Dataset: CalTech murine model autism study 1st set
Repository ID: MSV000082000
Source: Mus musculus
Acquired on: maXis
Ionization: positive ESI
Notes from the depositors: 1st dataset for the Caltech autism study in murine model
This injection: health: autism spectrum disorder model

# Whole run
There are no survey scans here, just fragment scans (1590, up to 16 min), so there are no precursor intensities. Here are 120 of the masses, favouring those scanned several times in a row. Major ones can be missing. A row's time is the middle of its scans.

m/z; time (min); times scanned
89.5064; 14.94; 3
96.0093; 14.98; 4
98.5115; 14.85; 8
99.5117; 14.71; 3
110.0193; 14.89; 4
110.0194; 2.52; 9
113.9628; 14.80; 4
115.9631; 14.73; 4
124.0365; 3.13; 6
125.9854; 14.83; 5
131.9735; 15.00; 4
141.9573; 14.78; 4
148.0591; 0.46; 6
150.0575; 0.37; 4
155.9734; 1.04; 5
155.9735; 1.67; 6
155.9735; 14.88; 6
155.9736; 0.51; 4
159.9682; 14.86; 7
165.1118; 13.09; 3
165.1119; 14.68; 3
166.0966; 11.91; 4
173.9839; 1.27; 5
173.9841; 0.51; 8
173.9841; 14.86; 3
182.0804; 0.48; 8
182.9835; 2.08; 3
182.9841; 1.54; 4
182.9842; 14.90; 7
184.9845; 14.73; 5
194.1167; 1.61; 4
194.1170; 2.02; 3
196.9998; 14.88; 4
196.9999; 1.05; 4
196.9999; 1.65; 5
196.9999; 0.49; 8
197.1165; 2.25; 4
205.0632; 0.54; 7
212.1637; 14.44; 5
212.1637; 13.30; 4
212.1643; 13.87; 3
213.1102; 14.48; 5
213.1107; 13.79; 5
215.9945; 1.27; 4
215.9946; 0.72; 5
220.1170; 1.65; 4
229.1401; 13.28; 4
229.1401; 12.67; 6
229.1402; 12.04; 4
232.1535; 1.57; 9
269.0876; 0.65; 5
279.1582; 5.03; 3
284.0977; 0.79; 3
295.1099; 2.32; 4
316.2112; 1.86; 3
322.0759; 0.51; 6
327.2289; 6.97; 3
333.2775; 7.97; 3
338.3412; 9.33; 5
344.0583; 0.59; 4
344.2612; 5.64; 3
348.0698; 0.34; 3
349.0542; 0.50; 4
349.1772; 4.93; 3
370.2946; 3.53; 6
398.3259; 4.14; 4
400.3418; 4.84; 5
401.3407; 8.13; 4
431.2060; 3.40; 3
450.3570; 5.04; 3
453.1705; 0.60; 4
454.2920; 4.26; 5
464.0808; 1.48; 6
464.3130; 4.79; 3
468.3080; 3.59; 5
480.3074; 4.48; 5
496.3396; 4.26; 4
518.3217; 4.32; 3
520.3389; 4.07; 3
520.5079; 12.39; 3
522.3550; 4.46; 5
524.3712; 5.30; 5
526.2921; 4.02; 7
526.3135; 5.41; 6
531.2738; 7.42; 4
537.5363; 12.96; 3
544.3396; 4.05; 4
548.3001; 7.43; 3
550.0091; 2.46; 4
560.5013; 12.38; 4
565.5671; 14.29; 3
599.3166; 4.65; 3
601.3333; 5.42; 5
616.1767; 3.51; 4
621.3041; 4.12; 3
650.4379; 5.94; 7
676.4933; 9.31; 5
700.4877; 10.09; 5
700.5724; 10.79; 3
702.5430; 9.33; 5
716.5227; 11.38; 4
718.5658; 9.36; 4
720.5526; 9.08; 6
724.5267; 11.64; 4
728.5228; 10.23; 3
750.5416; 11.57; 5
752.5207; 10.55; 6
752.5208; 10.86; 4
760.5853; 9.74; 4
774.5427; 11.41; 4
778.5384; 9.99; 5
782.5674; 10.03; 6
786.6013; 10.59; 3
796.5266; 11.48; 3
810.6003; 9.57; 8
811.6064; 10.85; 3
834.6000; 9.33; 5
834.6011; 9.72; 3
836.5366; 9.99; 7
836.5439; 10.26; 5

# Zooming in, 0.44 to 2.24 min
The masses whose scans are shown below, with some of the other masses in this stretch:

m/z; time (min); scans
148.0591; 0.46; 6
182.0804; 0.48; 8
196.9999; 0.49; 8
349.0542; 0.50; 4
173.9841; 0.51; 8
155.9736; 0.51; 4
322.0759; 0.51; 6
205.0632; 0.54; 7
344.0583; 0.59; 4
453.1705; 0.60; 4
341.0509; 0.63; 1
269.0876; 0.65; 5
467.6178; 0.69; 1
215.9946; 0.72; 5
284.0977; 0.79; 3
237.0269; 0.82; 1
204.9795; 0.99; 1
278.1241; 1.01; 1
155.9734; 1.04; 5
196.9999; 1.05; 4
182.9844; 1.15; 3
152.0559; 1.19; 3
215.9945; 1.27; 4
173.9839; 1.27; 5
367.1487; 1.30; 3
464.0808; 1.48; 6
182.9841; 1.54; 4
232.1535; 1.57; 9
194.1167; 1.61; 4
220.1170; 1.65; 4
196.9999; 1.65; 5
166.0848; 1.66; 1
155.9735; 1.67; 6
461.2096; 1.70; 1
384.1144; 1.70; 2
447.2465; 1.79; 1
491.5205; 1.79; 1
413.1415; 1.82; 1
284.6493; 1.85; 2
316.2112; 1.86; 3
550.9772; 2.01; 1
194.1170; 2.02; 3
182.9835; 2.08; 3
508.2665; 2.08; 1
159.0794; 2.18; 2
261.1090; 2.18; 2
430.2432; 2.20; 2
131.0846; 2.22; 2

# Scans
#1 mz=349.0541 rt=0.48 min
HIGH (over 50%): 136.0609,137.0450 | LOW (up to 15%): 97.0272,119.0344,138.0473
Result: [M+H]+ of C10H13N4O8P; best candidate, uncertain: Inosine-5'-monophosphate, O=c1nc[nH]c2c1ncn2C1OC(COP(=O)(O)O)C(O)C1O. Class: Purine nucleotides.
Candidates for C10H13N4O8P [M+H]+, with the chance of each:
Inosine-5'-monophosphate, O=c1nc[nH]c2c1ncn2C1OC(COP(=O)(O)O)C(O)C1O: 0.68
none of these: 0.32
Fragment ions:
137.0450 C5H5N4O+
97.0272 C5H5O2+

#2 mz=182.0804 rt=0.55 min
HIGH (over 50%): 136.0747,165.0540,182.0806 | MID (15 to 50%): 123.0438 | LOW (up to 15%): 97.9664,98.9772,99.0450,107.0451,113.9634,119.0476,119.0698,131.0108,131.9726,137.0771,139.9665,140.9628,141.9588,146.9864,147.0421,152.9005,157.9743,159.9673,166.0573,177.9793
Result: C9H11NO3, seen as [M+H]+; assigned to Tyrosine, NC(Cc1ccc(O)cc1)C(=O)O. This scan alone may not settle the call.
Candidates for C9H11NO3 [M+H]+, with the chance of each:
Tyrosine, NC(Cc1ccc(O)cc1)C(=O)O: 0.91
none of these: 0.09
Fragment ions:
182.0806 C9H12NO3+ (precursor)
165.0540 C9H9O3+ (NH3 lost)
136.0747 C8H10NO+ tyrosine immonium
123.0438 C7H7O2+ (C2H5NO lost)
119.0476 C8H7O+ (CH5NO2 lost)

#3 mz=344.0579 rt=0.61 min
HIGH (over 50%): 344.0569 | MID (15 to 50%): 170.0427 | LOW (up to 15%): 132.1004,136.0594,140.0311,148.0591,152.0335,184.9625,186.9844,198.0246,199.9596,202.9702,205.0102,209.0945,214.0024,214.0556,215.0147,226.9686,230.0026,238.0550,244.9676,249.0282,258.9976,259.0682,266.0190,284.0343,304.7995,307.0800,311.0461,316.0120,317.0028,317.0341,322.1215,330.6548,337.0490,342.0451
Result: Ion formula probably C11H15NNaO10+. Class: Carboxylic acids and derivatives.
Fragment ions:
344.0569 C11H15NNaO10+ (precursor)
317.0341 C9H12NNaO10+•
259.0682 C10H13NO7+•
238.0550 C7H12NO8+
215.0147 C6H8NaO7+
214.0556 C5H12NO8+
205.0102 C8H6NaO5+
198.0246 C4H8NO8+
186.9844 C4H4NaO7+
152.0335 C7H6NO3+
148.0591 C5H10NO4+
140.0311 C4H7NNaO3+
136.0594 C4H10NO4+

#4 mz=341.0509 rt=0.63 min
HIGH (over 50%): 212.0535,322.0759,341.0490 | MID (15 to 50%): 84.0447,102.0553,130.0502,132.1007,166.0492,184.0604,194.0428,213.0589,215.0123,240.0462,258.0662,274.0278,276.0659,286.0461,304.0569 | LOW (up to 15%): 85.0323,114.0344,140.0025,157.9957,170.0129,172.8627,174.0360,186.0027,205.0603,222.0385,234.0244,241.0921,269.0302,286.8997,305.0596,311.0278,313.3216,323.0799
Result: Low-mass fragments fit 130.0502 C5H8NO3+, 102.0553 C4H8NO2+, 84.0447 C4H6NO+. Often a marker: 84.0447 (glutamate or glutamine fragment); isomers are possible. No formula scored well. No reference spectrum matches.

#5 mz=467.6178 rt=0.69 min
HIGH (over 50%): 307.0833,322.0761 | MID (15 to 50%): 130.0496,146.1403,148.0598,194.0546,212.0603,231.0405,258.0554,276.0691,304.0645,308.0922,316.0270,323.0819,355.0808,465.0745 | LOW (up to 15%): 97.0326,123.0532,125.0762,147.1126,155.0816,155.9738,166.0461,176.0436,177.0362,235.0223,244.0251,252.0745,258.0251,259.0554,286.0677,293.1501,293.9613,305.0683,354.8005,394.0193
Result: Low-mass fragments fit 146.1403 C5H16N5+, 130.0496 C5H8NO3+. No formula scored well. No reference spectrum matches.

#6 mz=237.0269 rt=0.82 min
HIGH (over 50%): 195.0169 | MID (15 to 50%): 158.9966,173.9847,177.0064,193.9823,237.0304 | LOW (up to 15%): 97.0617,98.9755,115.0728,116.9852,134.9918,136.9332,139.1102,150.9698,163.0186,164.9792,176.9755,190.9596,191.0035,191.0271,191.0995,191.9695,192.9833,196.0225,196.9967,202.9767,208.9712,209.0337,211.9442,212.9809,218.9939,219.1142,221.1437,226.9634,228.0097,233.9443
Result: Mass differences fit C2H2O to 195.0169, C2H4O2 to 177.0064. No formula scored well. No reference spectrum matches.

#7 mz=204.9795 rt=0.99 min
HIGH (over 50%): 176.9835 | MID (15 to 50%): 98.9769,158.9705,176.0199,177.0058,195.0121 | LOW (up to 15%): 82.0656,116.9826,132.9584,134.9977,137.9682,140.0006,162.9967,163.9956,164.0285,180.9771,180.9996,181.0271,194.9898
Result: Likely inorganic or metal-containing ion. This scan alone may not settle the call.

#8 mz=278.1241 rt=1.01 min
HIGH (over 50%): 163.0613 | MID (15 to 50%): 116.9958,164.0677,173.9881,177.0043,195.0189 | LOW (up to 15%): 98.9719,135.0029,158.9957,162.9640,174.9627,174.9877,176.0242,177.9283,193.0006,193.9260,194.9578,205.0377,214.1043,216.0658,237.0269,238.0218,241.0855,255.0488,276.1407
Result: [M+H]+ of C12H15N5O3; best candidate, uncertain: Queuine, Nc1nc2[nH]cc(CNC3C=CC(O)C3O)c2c(=O)[nH]1.
Candidates for C12H15N5O3 [M+H]+, with the chance of each:
Queuine, Nc1nc2[nH]cc(CNC3C=CC(O)C3O)c2c(=O)[nH]1: 0.56
none of these: 0.44
Fragment ions:
214.1043 C8H14N4O3+•
163.0613 C7H7N4O+

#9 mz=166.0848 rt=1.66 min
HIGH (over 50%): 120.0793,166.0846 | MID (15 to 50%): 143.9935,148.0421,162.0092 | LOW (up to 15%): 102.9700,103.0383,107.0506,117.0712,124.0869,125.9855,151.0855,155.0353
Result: [M+H]+ of C9H11NO2, probably Phenylalanine, NC(Cc1ccccc1)C(=O)O.

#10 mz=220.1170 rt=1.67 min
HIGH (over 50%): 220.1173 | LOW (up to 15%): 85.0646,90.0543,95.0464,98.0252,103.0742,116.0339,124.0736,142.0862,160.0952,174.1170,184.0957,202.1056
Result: pantothenic acid, C9H17NO5, [M+H]+, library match (level 2). SMILES CC(C)(CO)C(O)C(=O)NCCC(=O)O.
Fragment ions:
220.1173 C9H18NO5+ (precursor)
202.1056 C9H16NO4+ (H2O lost)
184.0957 C9H14NO3+ (2 H2O lost)
160.0952 C7H14NO3+ (*CNC(=O)C(O)C(C)(C)CO)
142.0862 C7H12NO2+ (C2H6O3 lost)
116.0339 C4H6NO3+ (*C(=O)NCCC(=O)O)
103.0742 C5H11O2+ (*C(O)C(C)(C)CO)
90.0543 C3H8NO2+
85.0646 C5H9O+

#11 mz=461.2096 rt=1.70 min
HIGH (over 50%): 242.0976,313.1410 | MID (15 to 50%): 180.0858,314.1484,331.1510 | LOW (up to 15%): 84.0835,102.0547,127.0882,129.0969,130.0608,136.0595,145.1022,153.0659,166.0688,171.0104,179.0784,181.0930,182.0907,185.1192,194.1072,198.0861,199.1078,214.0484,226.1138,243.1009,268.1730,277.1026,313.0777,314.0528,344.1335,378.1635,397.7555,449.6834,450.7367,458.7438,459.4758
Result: Appears at about the same time as scan 10, and together they fit one molecule, C9H17NO5, as [M+H]+ there and [2M+Na]+ here. The ion is then C18H34N2NaO10+.
Fragment ions:
344.1335 C15H22NO8+
277.1026 C10H17N2O7+
268.1730 C11H26NO6+
242.0976 C9H17NNaO5+
214.0484 C12H8NO3+
194.1072 C15H14+•
181.0930 C7H14N2NaO2+
180.0858 C6H14NO5+
179.0784 C7H12N2NaO2+
136.0595 C4H10NO4+
102.0547 C4H8NO2+

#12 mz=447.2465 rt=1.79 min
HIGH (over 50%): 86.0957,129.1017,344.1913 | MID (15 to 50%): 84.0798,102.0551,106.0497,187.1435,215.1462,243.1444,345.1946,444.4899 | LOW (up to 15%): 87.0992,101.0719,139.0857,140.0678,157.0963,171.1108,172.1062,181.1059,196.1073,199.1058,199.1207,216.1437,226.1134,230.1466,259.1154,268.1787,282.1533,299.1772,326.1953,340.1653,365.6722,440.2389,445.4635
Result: Low-mass fragments fit 106.0497 C3H8NO3+, 102.0551 C4H8NO2+, 86.0957 C5H12N+, 84.0798 C5H10N+. Often a marker: 86.0957 (leucine or isoleucine immonium), 84.0798 (lysine or pipecolate immonium); isomers are possible. No formula scored well. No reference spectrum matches.

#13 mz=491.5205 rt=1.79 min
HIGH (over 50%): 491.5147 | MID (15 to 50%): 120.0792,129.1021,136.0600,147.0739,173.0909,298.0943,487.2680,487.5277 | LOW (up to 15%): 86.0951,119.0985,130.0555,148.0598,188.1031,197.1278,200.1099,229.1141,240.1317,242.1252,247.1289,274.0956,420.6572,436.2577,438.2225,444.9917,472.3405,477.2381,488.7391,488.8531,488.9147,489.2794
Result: Low-mass fragments fit 173.0909 C7H13N2O3+, 129.1021 C6H13N2O+, 86.0951 C5H12N+. Often a marker: 86.0951 (leucine or isoleucine immonium); isomers are possible. No formula scored well. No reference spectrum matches.

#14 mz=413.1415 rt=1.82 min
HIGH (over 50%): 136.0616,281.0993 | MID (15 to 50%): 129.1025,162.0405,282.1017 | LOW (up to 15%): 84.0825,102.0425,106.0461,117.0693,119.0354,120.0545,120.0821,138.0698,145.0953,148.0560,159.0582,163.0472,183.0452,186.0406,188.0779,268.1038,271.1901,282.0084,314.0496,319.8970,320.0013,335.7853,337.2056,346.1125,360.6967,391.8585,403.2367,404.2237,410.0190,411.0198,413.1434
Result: Likely N6-Threonylcarbamoyladenosine, CC(O)C(NC(=O)Nc1ncnc2c1ncn2C1OC(CO)C(O)C1O)C(=O)O or a close isomer (C15H20N6O8, [M+H]+).
Candidates for C15H20N6O8 [M+H]+, with the chance of each:
N6-Threonylcarbamoyladenosine, CC(O)C(NC(=O)Nc1ncnc2c1ncn2C1OC(CO)C(O)C1O)C(=O)O: 0.38
CC(O)C(NC(=O)N(c1ncnc2nc[nH]c12)C1OC(CO)C(O)C1O)C(=O)O: 0.05
CC(O)C(NC(=O)Nc1ncnc2nc[nH]c12)C(=O)OC1OC(CO)C(O)C1O: 0.03
none of these: 0.54
Fragment ions:
413.1434 C15H21N6O8+ (precursor)
268.1038 C10H14N5O4+
162.0405 C6H4N5O+
136.0616 C5H6N5+
129.1025 C6H13N2O+
117.0693 C9H9+

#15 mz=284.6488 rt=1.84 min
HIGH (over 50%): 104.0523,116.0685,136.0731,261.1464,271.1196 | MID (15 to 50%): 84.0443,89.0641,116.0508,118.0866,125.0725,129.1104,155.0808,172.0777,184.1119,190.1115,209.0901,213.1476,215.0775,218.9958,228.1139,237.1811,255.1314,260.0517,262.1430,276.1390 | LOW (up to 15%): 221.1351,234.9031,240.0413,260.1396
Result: Low-mass fragments fit 84.0443 C4H6NO+. Often a marker: 84.0443 (glutamate or glutamine fragment); isomers are possible. No formula scored well. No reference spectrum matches.

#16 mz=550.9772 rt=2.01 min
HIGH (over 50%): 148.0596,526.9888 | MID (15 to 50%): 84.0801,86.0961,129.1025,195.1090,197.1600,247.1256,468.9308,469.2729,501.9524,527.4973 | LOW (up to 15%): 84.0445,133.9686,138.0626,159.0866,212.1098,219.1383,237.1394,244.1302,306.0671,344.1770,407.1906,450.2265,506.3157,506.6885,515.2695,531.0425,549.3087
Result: Low-mass fragments fit 129.1025 C6H13N2O+, 86.0961 C5H12N+, 84.0801 C5H10N+, 84.0445 C4H6NO+. Often a marker: 86.0961 (leucine or isoleucine immonium), 84.0801 (lysine or pipecolate immonium); isomers are possible. No formula scored well. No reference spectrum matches.

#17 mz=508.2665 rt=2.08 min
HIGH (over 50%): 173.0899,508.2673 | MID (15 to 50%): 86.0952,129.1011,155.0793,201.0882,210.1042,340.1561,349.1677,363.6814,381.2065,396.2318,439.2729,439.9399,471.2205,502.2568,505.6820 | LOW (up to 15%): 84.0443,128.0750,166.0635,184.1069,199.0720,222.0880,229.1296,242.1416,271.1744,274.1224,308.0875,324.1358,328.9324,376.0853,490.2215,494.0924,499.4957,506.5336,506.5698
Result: Low-mass fragments fit 86.0952 C5H12N+, 84.0443 C4H6NO+. Often a marker: 86.0952 (leucine or isoleucine immonium), 84.0443 (glutamate or glutamine fragment); isomers are possible. No formula scored well. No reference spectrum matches.

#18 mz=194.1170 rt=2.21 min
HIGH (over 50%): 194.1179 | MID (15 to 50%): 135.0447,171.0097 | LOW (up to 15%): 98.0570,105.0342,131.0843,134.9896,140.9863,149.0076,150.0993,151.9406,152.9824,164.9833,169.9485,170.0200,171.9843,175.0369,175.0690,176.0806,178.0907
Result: Ion formula probably C11H16NO2+.

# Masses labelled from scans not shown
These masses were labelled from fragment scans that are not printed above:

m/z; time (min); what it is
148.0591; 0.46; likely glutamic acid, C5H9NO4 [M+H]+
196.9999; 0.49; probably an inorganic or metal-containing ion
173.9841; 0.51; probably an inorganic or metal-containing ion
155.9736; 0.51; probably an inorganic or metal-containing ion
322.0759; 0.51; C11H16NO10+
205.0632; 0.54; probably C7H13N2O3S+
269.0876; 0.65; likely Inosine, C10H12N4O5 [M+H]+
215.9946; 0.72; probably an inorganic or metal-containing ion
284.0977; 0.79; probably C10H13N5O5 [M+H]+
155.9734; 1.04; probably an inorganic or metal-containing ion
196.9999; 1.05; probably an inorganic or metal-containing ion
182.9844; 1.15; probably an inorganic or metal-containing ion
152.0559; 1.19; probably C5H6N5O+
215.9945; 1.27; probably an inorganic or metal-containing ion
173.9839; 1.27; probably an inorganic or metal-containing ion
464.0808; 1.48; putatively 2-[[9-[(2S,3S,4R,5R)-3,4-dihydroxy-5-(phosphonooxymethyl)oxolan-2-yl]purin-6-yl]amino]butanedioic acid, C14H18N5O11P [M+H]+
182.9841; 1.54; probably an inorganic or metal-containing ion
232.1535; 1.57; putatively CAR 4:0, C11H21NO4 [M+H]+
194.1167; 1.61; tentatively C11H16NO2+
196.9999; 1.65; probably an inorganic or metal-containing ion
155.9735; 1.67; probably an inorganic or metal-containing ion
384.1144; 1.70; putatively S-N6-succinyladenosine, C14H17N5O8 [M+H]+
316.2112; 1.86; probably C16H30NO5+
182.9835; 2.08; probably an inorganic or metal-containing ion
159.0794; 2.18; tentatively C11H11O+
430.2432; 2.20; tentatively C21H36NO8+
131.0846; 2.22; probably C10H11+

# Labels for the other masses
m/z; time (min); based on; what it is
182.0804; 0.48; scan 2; likely Tyrosine, C9H11NO3 [M+H]+
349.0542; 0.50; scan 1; tentatively Inosine-5'-monophosphate, C10H13N4O8P [M+H]+
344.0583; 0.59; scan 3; tentatively C11H15NNaO10+
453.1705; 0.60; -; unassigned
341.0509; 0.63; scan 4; unassigned
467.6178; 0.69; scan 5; unassigned
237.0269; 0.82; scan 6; unassigned
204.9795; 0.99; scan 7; probably an inorganic or metal-containing ion
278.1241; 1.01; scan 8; tentatively Queuine, C12H15N5O3 [M+H]+
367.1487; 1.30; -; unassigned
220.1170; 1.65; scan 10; putatively pantothenic acid, C9H17NO5 [M+H]+
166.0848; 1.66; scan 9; likely Phenylalanine, C9H11NO2 [M+H]+
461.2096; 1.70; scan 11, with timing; probably [2M+Na]+ of the molecule that gives 220.1170 (putatively pantothenic acid)
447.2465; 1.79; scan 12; unassigned
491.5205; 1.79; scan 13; unassigned
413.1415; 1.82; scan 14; likely N6-Threonylcarbamoyladenosine or an isomer, C15H20N6O8 [M+H]+
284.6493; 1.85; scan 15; unassigned
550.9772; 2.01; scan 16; unassigned
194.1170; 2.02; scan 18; tentatively C11H16NO2+
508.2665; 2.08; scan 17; unassigned
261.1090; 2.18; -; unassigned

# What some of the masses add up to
- At 1.65 min, 2 masses probably come from one molecule, putatively pantothenic acid (C9H17NO5): 220.1170 [M+H]+ and 461.2096 [2M+Na]+.